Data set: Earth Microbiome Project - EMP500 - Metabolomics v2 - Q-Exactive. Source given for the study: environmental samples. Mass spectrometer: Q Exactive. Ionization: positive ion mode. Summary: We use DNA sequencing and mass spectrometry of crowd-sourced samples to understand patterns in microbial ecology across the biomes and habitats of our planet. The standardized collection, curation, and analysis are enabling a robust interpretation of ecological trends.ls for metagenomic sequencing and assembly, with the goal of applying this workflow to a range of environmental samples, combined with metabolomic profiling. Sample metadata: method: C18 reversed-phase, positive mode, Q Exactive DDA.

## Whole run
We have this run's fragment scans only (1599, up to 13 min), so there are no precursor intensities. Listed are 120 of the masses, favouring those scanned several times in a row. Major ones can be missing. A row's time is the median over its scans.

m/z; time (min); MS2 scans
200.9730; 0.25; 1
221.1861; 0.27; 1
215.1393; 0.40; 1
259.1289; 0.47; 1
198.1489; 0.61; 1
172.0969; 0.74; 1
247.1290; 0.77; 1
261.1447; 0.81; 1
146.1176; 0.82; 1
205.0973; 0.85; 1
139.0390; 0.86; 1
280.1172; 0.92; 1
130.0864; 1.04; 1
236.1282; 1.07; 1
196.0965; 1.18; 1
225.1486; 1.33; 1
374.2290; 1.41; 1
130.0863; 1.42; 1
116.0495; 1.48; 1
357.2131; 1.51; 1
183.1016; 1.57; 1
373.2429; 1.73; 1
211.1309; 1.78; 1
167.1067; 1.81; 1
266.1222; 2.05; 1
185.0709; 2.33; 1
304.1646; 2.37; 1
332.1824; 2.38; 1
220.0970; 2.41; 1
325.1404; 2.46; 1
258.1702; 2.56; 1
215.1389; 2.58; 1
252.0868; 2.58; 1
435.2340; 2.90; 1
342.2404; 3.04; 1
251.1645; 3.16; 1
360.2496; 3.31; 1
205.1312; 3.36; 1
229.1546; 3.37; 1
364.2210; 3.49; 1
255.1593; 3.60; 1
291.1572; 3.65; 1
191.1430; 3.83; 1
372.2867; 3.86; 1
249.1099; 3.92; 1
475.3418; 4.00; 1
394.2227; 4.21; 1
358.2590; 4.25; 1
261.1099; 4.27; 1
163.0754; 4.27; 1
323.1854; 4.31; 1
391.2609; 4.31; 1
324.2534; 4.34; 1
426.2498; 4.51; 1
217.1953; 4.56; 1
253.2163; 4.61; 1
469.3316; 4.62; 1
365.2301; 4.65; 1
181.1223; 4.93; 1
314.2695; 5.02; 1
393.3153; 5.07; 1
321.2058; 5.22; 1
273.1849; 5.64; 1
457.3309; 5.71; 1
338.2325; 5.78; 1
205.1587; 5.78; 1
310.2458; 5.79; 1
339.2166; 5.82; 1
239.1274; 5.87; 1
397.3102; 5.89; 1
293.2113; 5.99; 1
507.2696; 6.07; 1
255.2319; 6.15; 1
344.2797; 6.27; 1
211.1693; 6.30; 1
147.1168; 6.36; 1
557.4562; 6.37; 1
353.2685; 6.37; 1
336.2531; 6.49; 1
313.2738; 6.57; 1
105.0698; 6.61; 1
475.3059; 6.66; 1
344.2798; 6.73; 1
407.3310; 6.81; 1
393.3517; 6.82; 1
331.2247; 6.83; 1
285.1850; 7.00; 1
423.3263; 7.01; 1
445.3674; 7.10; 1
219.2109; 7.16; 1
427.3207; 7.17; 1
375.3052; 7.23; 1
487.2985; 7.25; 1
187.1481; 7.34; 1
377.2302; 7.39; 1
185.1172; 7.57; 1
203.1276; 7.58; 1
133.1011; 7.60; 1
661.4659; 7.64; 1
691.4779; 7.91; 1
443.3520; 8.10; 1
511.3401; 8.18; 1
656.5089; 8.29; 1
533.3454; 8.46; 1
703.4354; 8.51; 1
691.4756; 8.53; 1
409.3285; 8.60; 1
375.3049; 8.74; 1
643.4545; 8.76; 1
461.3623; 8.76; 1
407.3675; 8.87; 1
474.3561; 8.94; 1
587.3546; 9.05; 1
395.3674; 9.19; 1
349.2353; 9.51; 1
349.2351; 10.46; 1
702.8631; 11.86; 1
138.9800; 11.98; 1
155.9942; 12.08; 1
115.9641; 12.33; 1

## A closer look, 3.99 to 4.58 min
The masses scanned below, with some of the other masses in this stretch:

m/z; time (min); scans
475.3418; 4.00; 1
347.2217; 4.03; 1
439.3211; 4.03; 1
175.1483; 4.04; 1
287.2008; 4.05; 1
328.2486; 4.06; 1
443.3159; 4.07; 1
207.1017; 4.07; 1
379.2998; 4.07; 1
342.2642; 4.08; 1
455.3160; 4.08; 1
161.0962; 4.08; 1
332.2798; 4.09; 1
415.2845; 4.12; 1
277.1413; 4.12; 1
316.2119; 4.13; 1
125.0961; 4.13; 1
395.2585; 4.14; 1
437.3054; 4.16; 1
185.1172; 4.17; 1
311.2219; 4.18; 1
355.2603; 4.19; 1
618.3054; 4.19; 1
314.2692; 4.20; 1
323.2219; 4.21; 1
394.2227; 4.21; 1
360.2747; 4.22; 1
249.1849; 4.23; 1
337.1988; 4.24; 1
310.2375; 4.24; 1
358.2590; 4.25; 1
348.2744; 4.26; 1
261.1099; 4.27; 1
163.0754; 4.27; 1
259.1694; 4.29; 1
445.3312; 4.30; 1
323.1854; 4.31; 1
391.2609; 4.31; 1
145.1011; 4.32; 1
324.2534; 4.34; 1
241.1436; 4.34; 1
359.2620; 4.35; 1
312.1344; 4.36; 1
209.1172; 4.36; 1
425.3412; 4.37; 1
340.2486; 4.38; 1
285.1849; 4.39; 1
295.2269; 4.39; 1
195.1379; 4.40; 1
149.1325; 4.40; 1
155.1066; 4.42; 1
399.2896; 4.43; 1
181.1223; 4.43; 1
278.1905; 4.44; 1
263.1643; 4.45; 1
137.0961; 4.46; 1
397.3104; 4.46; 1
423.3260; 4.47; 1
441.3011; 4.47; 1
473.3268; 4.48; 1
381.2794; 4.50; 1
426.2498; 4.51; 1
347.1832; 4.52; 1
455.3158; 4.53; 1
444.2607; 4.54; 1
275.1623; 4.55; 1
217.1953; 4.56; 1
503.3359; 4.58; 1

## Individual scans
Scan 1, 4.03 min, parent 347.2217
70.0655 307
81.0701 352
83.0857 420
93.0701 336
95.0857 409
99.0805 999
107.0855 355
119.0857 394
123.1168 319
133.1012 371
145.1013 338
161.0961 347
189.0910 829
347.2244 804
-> Small ions: 123.1168 C9H15+, 119.0857 C9H11+, 107.0855 C8H11+, 99.0805 C6H11O+, 95.0857 C7H11+, 93.0701 C7H9+, 83.0857 C6H11+, 81.0701 C6H9+, 70.0655 C4H8N+. Possible markers: 70.0655 (proline immonium). No confident formula. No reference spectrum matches.

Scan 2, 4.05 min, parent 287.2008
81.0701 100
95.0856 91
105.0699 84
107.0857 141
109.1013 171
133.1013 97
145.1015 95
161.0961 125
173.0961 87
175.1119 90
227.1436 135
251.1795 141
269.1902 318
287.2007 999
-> Losses from the precursor: H2O to 269.1902, 2 H2O to 251.1795. Small ions: 109.1013 C8H13+, 107.0857 C8H11+, 105.0699 C8H9+, 95.0856 C7H11+, 81.0701 C6H9+. No confident formula. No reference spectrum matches.

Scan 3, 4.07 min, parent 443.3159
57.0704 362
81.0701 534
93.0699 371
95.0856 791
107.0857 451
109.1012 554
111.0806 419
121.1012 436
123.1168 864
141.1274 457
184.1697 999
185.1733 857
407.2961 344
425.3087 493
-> Best ion formula, uncertain: C28H43O4+.
Peaks: 141.1274 = C9H17O+ | 123.1168 = C9H15+ | 111.0806 = C7H11O+ | 109.1012 = C8H13+ | 107.0857 = C8H11+ | 95.0856 = C7H11+ | 93.0699 = C7H9+ | 81.0701 = C6H9+ | 57.0704 = C4H9+

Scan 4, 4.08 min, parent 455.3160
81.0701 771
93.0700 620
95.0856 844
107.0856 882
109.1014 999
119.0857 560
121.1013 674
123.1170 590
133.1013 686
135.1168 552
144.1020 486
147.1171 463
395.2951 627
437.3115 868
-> Losses from the precursor: C2H4O2 to 395.2951. Small ions: 144.1020 C7H14NO2+, 123.1170 C9H15+, 119.0857 C9H11+, 109.1014 C8H13+, 107.0856 C8H11+, 95.0856 C7H11+, 93.0700 C7H9+, 81.0701 C6H9+. No confident formula. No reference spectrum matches.

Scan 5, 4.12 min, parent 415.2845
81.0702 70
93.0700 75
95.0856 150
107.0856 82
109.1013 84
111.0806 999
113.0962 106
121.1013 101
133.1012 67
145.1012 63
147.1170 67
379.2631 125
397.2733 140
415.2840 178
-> Composition C26H39O4+; not identified further.
Peaks: 415.2840 = C26H39O4+ (precursor) | 397.2733 = C26H37O3+ loss of H2O | 379.2631 = C26H35O2+ loss of 2 H2O | 113.0962 = C7H13O+ | 111.0806 = C7H11O+ | 109.1013 = C8H13+ | 107.0856 = C8H11+ | 95.0856 = C7H11+ | 93.0700 = C7H9+ | 81.0702 = C6H9+

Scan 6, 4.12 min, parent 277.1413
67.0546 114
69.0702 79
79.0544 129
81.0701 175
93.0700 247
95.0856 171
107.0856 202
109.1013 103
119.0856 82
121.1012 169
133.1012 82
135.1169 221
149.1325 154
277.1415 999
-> C14H22NaO4+; most likely C14H22O4 as [M+Na]+. No structure assigned.
Peaks: 277.1415 = C14H22NaO4+ (precursor) | 149.1325 = C11H17+ | 119.0856 = C9H11+ | 109.1013 = C8H13+ | 107.0856 = C8H11+ | 95.0856 = C7H11+ | 93.0700 = C7H9+ | 81.0701 = C6H9+ | 79.0544 = C6H7+ | 69.0702 = C5H9+ | 67.0546 = C5H7+

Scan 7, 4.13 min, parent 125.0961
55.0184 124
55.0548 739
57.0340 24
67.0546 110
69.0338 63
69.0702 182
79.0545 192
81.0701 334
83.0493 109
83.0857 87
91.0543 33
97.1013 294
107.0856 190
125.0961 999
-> C8H13O+; most likely C8H12O as [M+H]+. No structure assigned.
Peaks: 125.0961 = C8H13O+ (precursor) | 107.0856 = C8H11+ loss of H2O | 97.1013 = C7H13+ loss of CO | 91.0543 = C7H7+ | 83.0857 = C6H11+ loss of C2H2O | 83.0493 = C5H7O+ loss of C3H6 | 81.0701 = C6H9+ loss of C2H4O | 79.0545 = C6H7+ loss of C2H6O | 69.0702 = C5H9+ loss of C3H4O | 69.0338 = C4H5O+ loss of C4H8 | 67.0546 = C5H7+ loss of C3H6O | 55.0548 = C4H7+ loss of C4H6O | 55.0184 = C3H3O+ loss of C5H10

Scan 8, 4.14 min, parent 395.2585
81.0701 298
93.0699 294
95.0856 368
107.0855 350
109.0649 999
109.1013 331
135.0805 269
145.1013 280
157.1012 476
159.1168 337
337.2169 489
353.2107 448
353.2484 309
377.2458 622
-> Composition C26H35O3+; not identified further.
Peaks: 353.2484 = C24H33O2+ loss of C2H2O | 353.2107 = C23H29O3+ loss of C3H6 | 337.2169 = C23H29O2+ loss of C3H6O | 159.1168 = C12H15+ | 157.1012 = C12H13+ | 135.0805 = C9H11O+ | 109.1013 = C8H13+ | 109.0649 = C7H9O+ | 107.0855 = C8H11+ | 95.0856 = C7H11+ | 93.0699 = C7H9+ | 81.0701 = C6H9+

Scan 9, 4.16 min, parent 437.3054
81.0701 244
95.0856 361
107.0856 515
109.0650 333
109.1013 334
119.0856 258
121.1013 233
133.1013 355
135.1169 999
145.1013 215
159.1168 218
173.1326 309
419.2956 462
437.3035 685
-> Composition C29H41O3+; not identified further.
Peaks: 437.3035 = C29H41O3+ (precursor) | 419.2956 = C29H39O2+ loss of H2O | 173.1326 = C13H17+ | 159.1168 = C12H15+ | 119.0856 = C9H11+ | 109.1013 = C8H13+ | 109.0650 = C7H9O+ | 107.0856 = C8H11+ | 95.0856 = C7H11+ | 81.0701 = C6H9+

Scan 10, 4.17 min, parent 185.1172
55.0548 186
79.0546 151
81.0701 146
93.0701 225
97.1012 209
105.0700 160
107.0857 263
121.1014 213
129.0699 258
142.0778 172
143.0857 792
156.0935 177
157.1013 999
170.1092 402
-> C10H17O3+; most likely C10H16O3 as [M+H]+. No structure assigned.

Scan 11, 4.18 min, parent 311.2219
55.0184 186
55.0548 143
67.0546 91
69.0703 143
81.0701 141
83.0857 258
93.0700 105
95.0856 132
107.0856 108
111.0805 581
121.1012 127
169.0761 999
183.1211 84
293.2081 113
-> Composition C18H31O4+; not identified further.
Peaks: 111.0805 = C7H11O+ | 107.0856 = C8H11+ | 95.0856 = C7H11+ | 93.0700 = C7H9+ | 83.0857 = C6H11+ | 81.0701 = C6H9+ | 69.0703 = C5H9+ | 67.0546 = C5H7+ | 55.0548 = C4H7+ | 55.0184 = C3H3O+

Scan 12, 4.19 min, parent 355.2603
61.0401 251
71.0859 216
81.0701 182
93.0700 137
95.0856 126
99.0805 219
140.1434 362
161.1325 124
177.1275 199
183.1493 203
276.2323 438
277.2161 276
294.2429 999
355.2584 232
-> C19H35N2O4+; most likely C19H34N2O4 as [M+H]+. No structure assigned. This scan alone may not settle the call.
Peaks: 355.2584 = C19H35N2O4+ (precursor) | 294.2429 = C18H32NO2+ loss of CH3NO2 | 277.2161 = C18H29O2+ loss of CH6N2O2 | 276.2323 = C18H30NO+ loss of CH5NO3 | 183.1493 = C10H19N2O+ | 177.1275 = C12H17O+ | 161.1325 = C12H17+ | 140.1434 = C9H18N+ | 99.0805 = C6H11O+ | 95.0856 = C7H11+ | 93.0700 = C7H9+ | 81.0701 = C6H9+ | 71.0859 = C5H11+

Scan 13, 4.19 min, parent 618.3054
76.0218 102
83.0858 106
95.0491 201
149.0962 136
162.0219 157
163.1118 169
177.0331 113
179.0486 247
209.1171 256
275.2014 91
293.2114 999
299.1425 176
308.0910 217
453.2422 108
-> Ranked ion formulas (unconfirmed): C28H48N3O10S+ 0.62. The first would be C28H47N3O10S as [M+H]+. Assuming C28H48N3O10S+: assigned product ions: 453.2422 C23H37N2O5S+, 293.2114 C18H29O3+, 275.2014 C18H27O2+, 209.1171 C12H17O3+, 163.1118 C11H15O+, 162.0219 C5H8NO3S+, 149.0962 C10H13O+, 95.0491 C6H7O+, 83.0858 C6H11+, 76.0218 C2H6NS+. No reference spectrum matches.

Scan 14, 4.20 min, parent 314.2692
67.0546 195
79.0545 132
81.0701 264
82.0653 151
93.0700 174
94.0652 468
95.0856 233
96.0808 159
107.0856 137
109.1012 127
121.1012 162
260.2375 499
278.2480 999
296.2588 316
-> A weak lead: SPB 18:2;O3, C18H35NO3, [M+H]+.
Peaks: 296.2588 = C18H34NO2+ loss of H2O | 278.2480 = C18H32NO+ loss of 2 H2O | 260.2375 = C18H30N+ loss of 3 H2O | 109.1012 = C8H13+ | 107.0856 = C8H11+ | 96.0808 = C6H10N+ | 95.0856 = C7H11+ | 94.0652 = C6H8N+ | 93.0700 = C7H9+ | 82.0653 = C5H8N+ | 81.0701 = C6H9+ | 79.0545 = C6H7+ | 67.0546 = C5H7+

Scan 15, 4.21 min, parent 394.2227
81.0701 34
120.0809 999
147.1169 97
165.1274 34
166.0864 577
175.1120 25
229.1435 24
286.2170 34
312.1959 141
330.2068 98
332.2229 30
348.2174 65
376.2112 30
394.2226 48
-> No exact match. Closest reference: 3-hydroxyundecanoyl phenylalanine, CCCCCCCCC(O)CC(=O)NC(Cc1ccccc1)C(=O)O ([M+H]+ 350.2326), shifted by +43.9898 (+CO2). Ion C21H32NO6+, neutral C21H31NO6. Most simply a carboxyl group added, position undetermined. The link is tentative.
Peaks: 394.2226 = C21H32NO6+ (precursor) | 376.2112 = C21H30NO5+ loss of H2O | 348.2174 = C20H30NO4+ loss of CH2O2 | 332.2229 = C20H30NO3+ loss of CH2O3 | 330.2068 = C20H28NO3+ loss of CH2O2 + H2O | 286.2170 = C19H28NO+ | 166.0864 = C9H12NO2+ | 120.0809 = C8H10N+ | 81.0701 = C6H9+

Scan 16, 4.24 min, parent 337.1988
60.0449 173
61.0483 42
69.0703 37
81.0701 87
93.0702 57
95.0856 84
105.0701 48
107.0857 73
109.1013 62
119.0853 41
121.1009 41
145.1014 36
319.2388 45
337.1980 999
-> Small ions: 119.0853 C9H11+, 109.1013 C8H13+, 107.0857 C8H11+, 105.0701 C8H9+, 95.0856 C7H11+, 93.0702 C7H9+, 81.0701 C6H9+, 69.0703 C5H9+. No confident formula. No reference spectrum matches.

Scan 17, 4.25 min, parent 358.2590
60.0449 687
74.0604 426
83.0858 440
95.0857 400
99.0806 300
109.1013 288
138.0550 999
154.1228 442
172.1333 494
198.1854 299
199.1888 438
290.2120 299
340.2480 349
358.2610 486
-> C19H36NO5+; most likely C19H35NO5 as [M+H]+. No structure assigned.
Peaks: 358.2610 = C19H36NO5+ (precursor) | 340.2480 = C19H34NO4+ loss of H2O | 290.2120 = C18H28NO2+ | 198.1854 = C12H24NO+ | 172.1333 = C9H18NO2+ | 154.1228 = C9H16NO+ | 138.0550 = C7H8NO2+ | 109.1013 = C8H13+ | 99.0806 = C6H11O+ | 95.0857 = C7H11+ | 83.0858 = C6H11+ | 74.0604 = C3H8NO+ | 60.0449 = C2H6NO+

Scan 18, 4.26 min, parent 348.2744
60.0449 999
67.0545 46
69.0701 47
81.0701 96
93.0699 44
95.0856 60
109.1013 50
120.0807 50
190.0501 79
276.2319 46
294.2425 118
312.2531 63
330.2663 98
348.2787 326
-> Composition C18H38NO5+; not identified further.
Peaks: 348.2787 = C18H38NO5+ (precursor) | 312.2531 = C18H34NO3+ loss of 2 H2O | 294.2425 = C18H32NO2+ loss of 3 H2O | 276.2319 = C18H30NO+ | 120.0807 = C8H10N+ | 109.1013 = C8H13+ | 95.0856 = C7H11+ | 93.0699 = C7H9+ | 81.0701 = C6H9+ | 69.0701 = C5H9+ | 67.0545 = C5H7+ | 60.0449 = C2H6NO+

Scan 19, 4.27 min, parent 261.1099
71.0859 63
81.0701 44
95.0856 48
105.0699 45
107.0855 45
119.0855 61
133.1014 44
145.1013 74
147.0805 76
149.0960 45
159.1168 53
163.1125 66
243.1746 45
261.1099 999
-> Small ions: 159.1168 C12H15+, 149.0960 C10H13O+, 119.0855 C9H11+, 107.0855 C8H11+, 105.0699 C8H9+, 95.0856 C7H11+, 81.0701 C6H9+, 71.0859 C5H11+. No confident formula. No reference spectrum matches.

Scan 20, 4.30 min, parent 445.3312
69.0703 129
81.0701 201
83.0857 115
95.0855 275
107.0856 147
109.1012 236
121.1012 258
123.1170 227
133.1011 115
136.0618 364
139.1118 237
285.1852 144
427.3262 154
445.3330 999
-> Composition C28H45O4+; not identified further.
Peaks: 445.3330 = C28H45O4+ (precursor) | 285.1852 = C19H25O2+ | 139.1118 = C9H15O+ | 123.1170 = C9H15+ | 109.1012 = C8H13+ | 107.0856 = C8H11+ | 95.0855 = C7H11+ | 83.0857 = C6H11+ | 81.0701 = C6H9+ | 69.0703 = C5H9+

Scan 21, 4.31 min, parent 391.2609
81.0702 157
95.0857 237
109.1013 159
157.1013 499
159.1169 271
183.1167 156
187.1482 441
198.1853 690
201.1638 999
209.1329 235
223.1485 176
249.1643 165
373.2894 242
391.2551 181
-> Composition C25H36NaO2+; not identified further. This ion alone may not settle the call.
Peaks: 249.1643 = C19H21+ | 223.1485 = C17H19+ | 209.1329 = C16H17+ | 201.1638 = C15H21+ | 187.1482 = C14H19+ | 183.1167 = C14H15+ | 159.1169 = C12H15+ | 157.1013 = C12H13+ | 109.1013 = C8H13+ | 95.0857 = C7H11+ | 81.0702 = C6H9+

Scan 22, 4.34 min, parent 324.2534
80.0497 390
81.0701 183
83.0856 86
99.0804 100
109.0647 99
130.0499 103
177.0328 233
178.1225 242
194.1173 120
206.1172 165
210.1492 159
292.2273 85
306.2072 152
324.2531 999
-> C19H34NO3+; most likely C19H33NO3 as [M+H]+. No structure assigned.
Peaks: 324.2531 = C19H34NO3+ (precursor) | 292.2273 = C18H30NO2+ loss of CH4O | 210.1492 = C12H20NO2+ | 194.1173 = C11H16NO2+ | 178.1225 = C11H16NO+ | 130.0499 = C5H8NO3+ | 109.0647 = C7H9O+ | 99.0804 = C6H11O+ | 83.0856 = C6H11+ | 81.0701 = C6H9+ | 80.0497 = C5H6N+

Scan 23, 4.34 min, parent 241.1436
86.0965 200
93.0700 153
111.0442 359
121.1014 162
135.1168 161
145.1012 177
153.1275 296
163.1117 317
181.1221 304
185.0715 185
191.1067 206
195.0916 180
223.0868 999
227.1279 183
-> Losses from the precursor: C2H4O2 to 181.1221. Small ions: 163.1117 C11H15O+, 153.1275 C10H17O+, 111.0442 C6H7O2+, 93.0700 C7H9+, 86.0965 C5H12N+. Possible markers: 86.0965 (leucine or isoleucine immonium). No confident formula. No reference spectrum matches.

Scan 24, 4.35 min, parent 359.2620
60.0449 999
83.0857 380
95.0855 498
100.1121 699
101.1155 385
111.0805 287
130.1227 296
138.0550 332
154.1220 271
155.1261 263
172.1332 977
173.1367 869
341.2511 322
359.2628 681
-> Losses from the precursor: H2O to 341.2511. Small ions: 138.0550 C7H8NO2+, 130.1227 C7H16NO+, 111.0805 C7H11O+, 100.1121 C6H14N+, 95.0855 C7H11+, 83.0857 C6H11+, 60.0449 C2H6NO+. No confident formula. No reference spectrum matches.

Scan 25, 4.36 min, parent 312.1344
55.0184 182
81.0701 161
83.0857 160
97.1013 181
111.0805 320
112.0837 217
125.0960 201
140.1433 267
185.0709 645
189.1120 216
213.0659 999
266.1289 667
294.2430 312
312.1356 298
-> C17H18N3O3+; most likely C17H17N3O3 as [M+H]+. No structure assigned.
Peaks: 312.1356 = C17H18N3O3+ (precursor) | 266.1289 = C16H16N3O+ loss of CH2O2 | 213.0659 = C12H9N2O2+ loss of C5H9NO | 185.0709 = C11H9N2O+ | 125.0960 = C8H13O+ | 111.0805 = C7H11O+ | 97.1013 = C7H13+ | 83.0857 = C6H11+ | 81.0701 = C6H9+ | 55.0184 = C3H3O+
Candidates for C17H17N3O3 [M+H]+, with the chance of each: Imazaquin, CC(C)C1(C)NC(c2nc3ccccc3cc2C(=O)O)=NC1=O 0.26 | CCCCn1c(O)c(C=C2C=Nc3ccccc32)c(=O)[nH]c1=O 0.05 | something else 0.69

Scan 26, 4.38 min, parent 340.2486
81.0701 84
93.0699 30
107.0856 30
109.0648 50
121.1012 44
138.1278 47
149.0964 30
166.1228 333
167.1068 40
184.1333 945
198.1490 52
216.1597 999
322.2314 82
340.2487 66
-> Composition C19H34NO4+; not identified further.
Peaks: 340.2487 = C19H34NO4+ (precursor) | 216.1597 = C11H22NO3+ | 198.1490 = C11H20NO2+ | 184.1333 = C10H18NO2+ | 167.1068 = C10H15O2+ | 166.1228 = C10H16NO+ | 138.1278 = C9H16N+ | 109.0648 = C7H9O+ | 81.0701 = C6H9+

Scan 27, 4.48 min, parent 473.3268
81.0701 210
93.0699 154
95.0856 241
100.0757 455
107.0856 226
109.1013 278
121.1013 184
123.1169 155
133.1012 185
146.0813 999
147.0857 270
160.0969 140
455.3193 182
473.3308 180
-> Best ion formula, uncertain: C29H45O5+.
Peaks: 473.3308 = C29H45O5+ (precursor) | 123.1169 = C9H15+ | 109.1013 = C8H13+ | 107.0856 = C8H11+ | 95.0856 = C7H11+ | 93.0699 = C7H9+ | 81.0701 = C6H9+

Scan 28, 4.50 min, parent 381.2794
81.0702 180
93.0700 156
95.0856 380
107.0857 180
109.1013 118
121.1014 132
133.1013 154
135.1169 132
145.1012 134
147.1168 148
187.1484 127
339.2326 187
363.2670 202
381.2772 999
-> Composition C26H37O2+; not identified further.
Peaks: 381.2772 = C26H37O2+ (precursor) | 339.2326 = C23H31O2+ loss of C3H6 | 187.1484 = C14H19+ | 109.1013 = C8H13+ | 107.0857 = C8H11+ | 95.0856 = C7H11+ | 93.0700 = C7H9+ | 81.0702 = C6H9+

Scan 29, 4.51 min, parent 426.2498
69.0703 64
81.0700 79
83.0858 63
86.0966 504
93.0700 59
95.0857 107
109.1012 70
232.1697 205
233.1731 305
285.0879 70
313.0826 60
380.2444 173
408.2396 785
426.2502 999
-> Composition C23H32N5O3+; not identified further. This scan alone may not settle the call.
Peaks: 426.2502 = C23H32N5O3+ (precursor) | 408.2396 = C23H30N5O2+ loss of H2O | 380.2444 = C22H30N5O+ loss of CH2O2 | 232.1697 = C15H22NO+ | 109.1012 = C8H13+ | 95.0857 = C7H11+ | 93.0700 = C7H9+ | 86.0966 = C5H12N+ | 83.0858 = C6H11+ | 81.0700 = C6H9+ | 69.0703 = C5H9+

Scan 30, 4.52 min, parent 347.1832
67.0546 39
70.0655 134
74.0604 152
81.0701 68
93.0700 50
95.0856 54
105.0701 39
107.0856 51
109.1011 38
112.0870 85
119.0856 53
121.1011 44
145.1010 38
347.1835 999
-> Ranked ion formulas (unconfirmed): C16H23N6O3+ 0.66. The first would be C16H22N6O3 as [M+H]+. Assuming C16H23N6O3+: assigned ions: 119.0856 C9H11+, 112.0870 C5H10N3+, 109.1011 C8H13+, 107.0856 C8H11+, 105.0701 C8H9+, 95.0856 C7H11+, 93.0700 C7H9+, 81.0701 C6H9+, 74.0604 C3H8NO+, 70.0655 C4H8N+, 67.0546 C5H7+. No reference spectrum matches.

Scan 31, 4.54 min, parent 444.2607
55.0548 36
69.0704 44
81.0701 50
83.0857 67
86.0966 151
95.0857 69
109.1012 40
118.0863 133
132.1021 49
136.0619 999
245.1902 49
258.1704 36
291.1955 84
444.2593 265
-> Best ion formula, uncertain: C23H34N5O4+. This ion alone may not settle the call.
Peaks: 444.2593 = C23H34N5O4+ (precursor) | 291.1955 = C18H27O3+ | 245.1902 = C17H25O+ | 136.0619 = C5H6N5+ | 132.1021 = C6H14NO2+ | 118.0863 = C5H12NO2+ | 109.1012 = C8H13+ | 95.0857 = C7H11+ | 86.0966 = C5H12N+ | 83.0857 = C6H11+ | 81.0701 = C6H9+ | 69.0704 = C5H9+

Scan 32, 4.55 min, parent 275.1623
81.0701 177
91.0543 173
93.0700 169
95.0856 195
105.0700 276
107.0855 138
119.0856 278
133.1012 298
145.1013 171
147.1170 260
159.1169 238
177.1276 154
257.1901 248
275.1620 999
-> Best ion formula, uncertain: C15H24NaO3+.
Peaks: 275.1620 = C15H24NaO3+ (precursor) | 177.1276 = C12H17O+ loss of C3H7NaO2 | 159.1169 = C12H15+ | 119.0856 = C9H11+ | 107.0855 = C8H11+ | 105.0700 = C8H9+ | 95.0856 = C7H11+ | 93.0700 = C7H9+ | 91.0543 = C7H7+ | 81.0701 = C6H9+

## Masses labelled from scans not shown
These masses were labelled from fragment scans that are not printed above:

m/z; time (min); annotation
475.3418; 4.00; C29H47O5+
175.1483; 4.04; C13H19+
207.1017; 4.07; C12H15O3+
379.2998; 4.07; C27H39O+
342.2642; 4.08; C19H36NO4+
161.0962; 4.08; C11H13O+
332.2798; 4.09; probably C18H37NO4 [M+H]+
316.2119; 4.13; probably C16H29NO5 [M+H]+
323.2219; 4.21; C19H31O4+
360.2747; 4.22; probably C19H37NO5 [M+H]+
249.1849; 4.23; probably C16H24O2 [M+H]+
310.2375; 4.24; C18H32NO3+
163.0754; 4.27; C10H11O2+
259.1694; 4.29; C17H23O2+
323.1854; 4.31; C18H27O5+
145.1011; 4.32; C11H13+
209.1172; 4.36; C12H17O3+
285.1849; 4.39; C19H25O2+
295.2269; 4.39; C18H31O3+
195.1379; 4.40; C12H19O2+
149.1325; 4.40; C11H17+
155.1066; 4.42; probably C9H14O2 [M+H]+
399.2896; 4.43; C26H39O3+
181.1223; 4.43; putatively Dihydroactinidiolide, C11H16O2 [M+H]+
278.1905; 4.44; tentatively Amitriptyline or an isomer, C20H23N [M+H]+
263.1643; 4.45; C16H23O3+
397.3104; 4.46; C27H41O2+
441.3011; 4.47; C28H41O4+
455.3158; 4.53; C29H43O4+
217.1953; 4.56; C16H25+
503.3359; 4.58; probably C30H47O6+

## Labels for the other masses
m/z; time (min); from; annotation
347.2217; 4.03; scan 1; unassigned
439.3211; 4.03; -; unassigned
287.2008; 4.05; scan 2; unassigned
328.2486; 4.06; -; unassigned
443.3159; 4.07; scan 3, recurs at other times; tentatively C28H43O4+ (perhaps background, or a peak's tail)
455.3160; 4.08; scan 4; unassigned
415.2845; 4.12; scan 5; C26H39O4+
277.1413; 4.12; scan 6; probably C14H22O4 [M+Na]+
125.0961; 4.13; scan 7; probably C8H12O [M+H]+
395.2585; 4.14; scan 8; C26H35O3+
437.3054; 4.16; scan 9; C29H41O3+
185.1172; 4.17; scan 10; probably C10H16O3 [M+H]+
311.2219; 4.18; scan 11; C18H31O4+
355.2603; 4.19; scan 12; probably C19H34N2O4 [M+H]+
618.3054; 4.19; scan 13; unassigned
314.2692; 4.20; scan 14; tentatively SPB 18:2;O3, C18H35NO3 [M+H]+
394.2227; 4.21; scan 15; probably C21H31NO6 [M+H]+
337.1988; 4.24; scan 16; unassigned
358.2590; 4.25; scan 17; probably C19H35NO5 [M+H]+
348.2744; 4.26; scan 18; C18H38NO5+
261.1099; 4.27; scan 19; unassigned
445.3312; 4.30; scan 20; C28H45O4+
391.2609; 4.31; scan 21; probably C25H36NaO2+
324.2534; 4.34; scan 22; probably C19H33NO3 [M+H]+
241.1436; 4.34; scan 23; unassigned
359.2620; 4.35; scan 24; unassigned
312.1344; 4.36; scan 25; probably C17H17N3O3 [M+H]+
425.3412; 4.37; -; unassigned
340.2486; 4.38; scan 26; C19H34NO4+
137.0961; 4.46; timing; probably [M+H-H2O]+ of the molecule that gives 155.1066 (C9H14O2)
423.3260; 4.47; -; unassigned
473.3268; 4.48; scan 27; tentatively C29H45O5+
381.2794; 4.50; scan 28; C26H37O2+
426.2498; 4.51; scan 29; probably C23H32N5O3+
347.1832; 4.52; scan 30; unassigned
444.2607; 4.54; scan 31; tentatively C23H34N5O4+
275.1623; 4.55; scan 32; tentatively C15H24NaO3+

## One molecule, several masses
- At 4.42 min, 2 masses probably come from one molecule, C9H14O2: 155.1066 [M+H]+ and 137.0961 [M+H-H2O]+.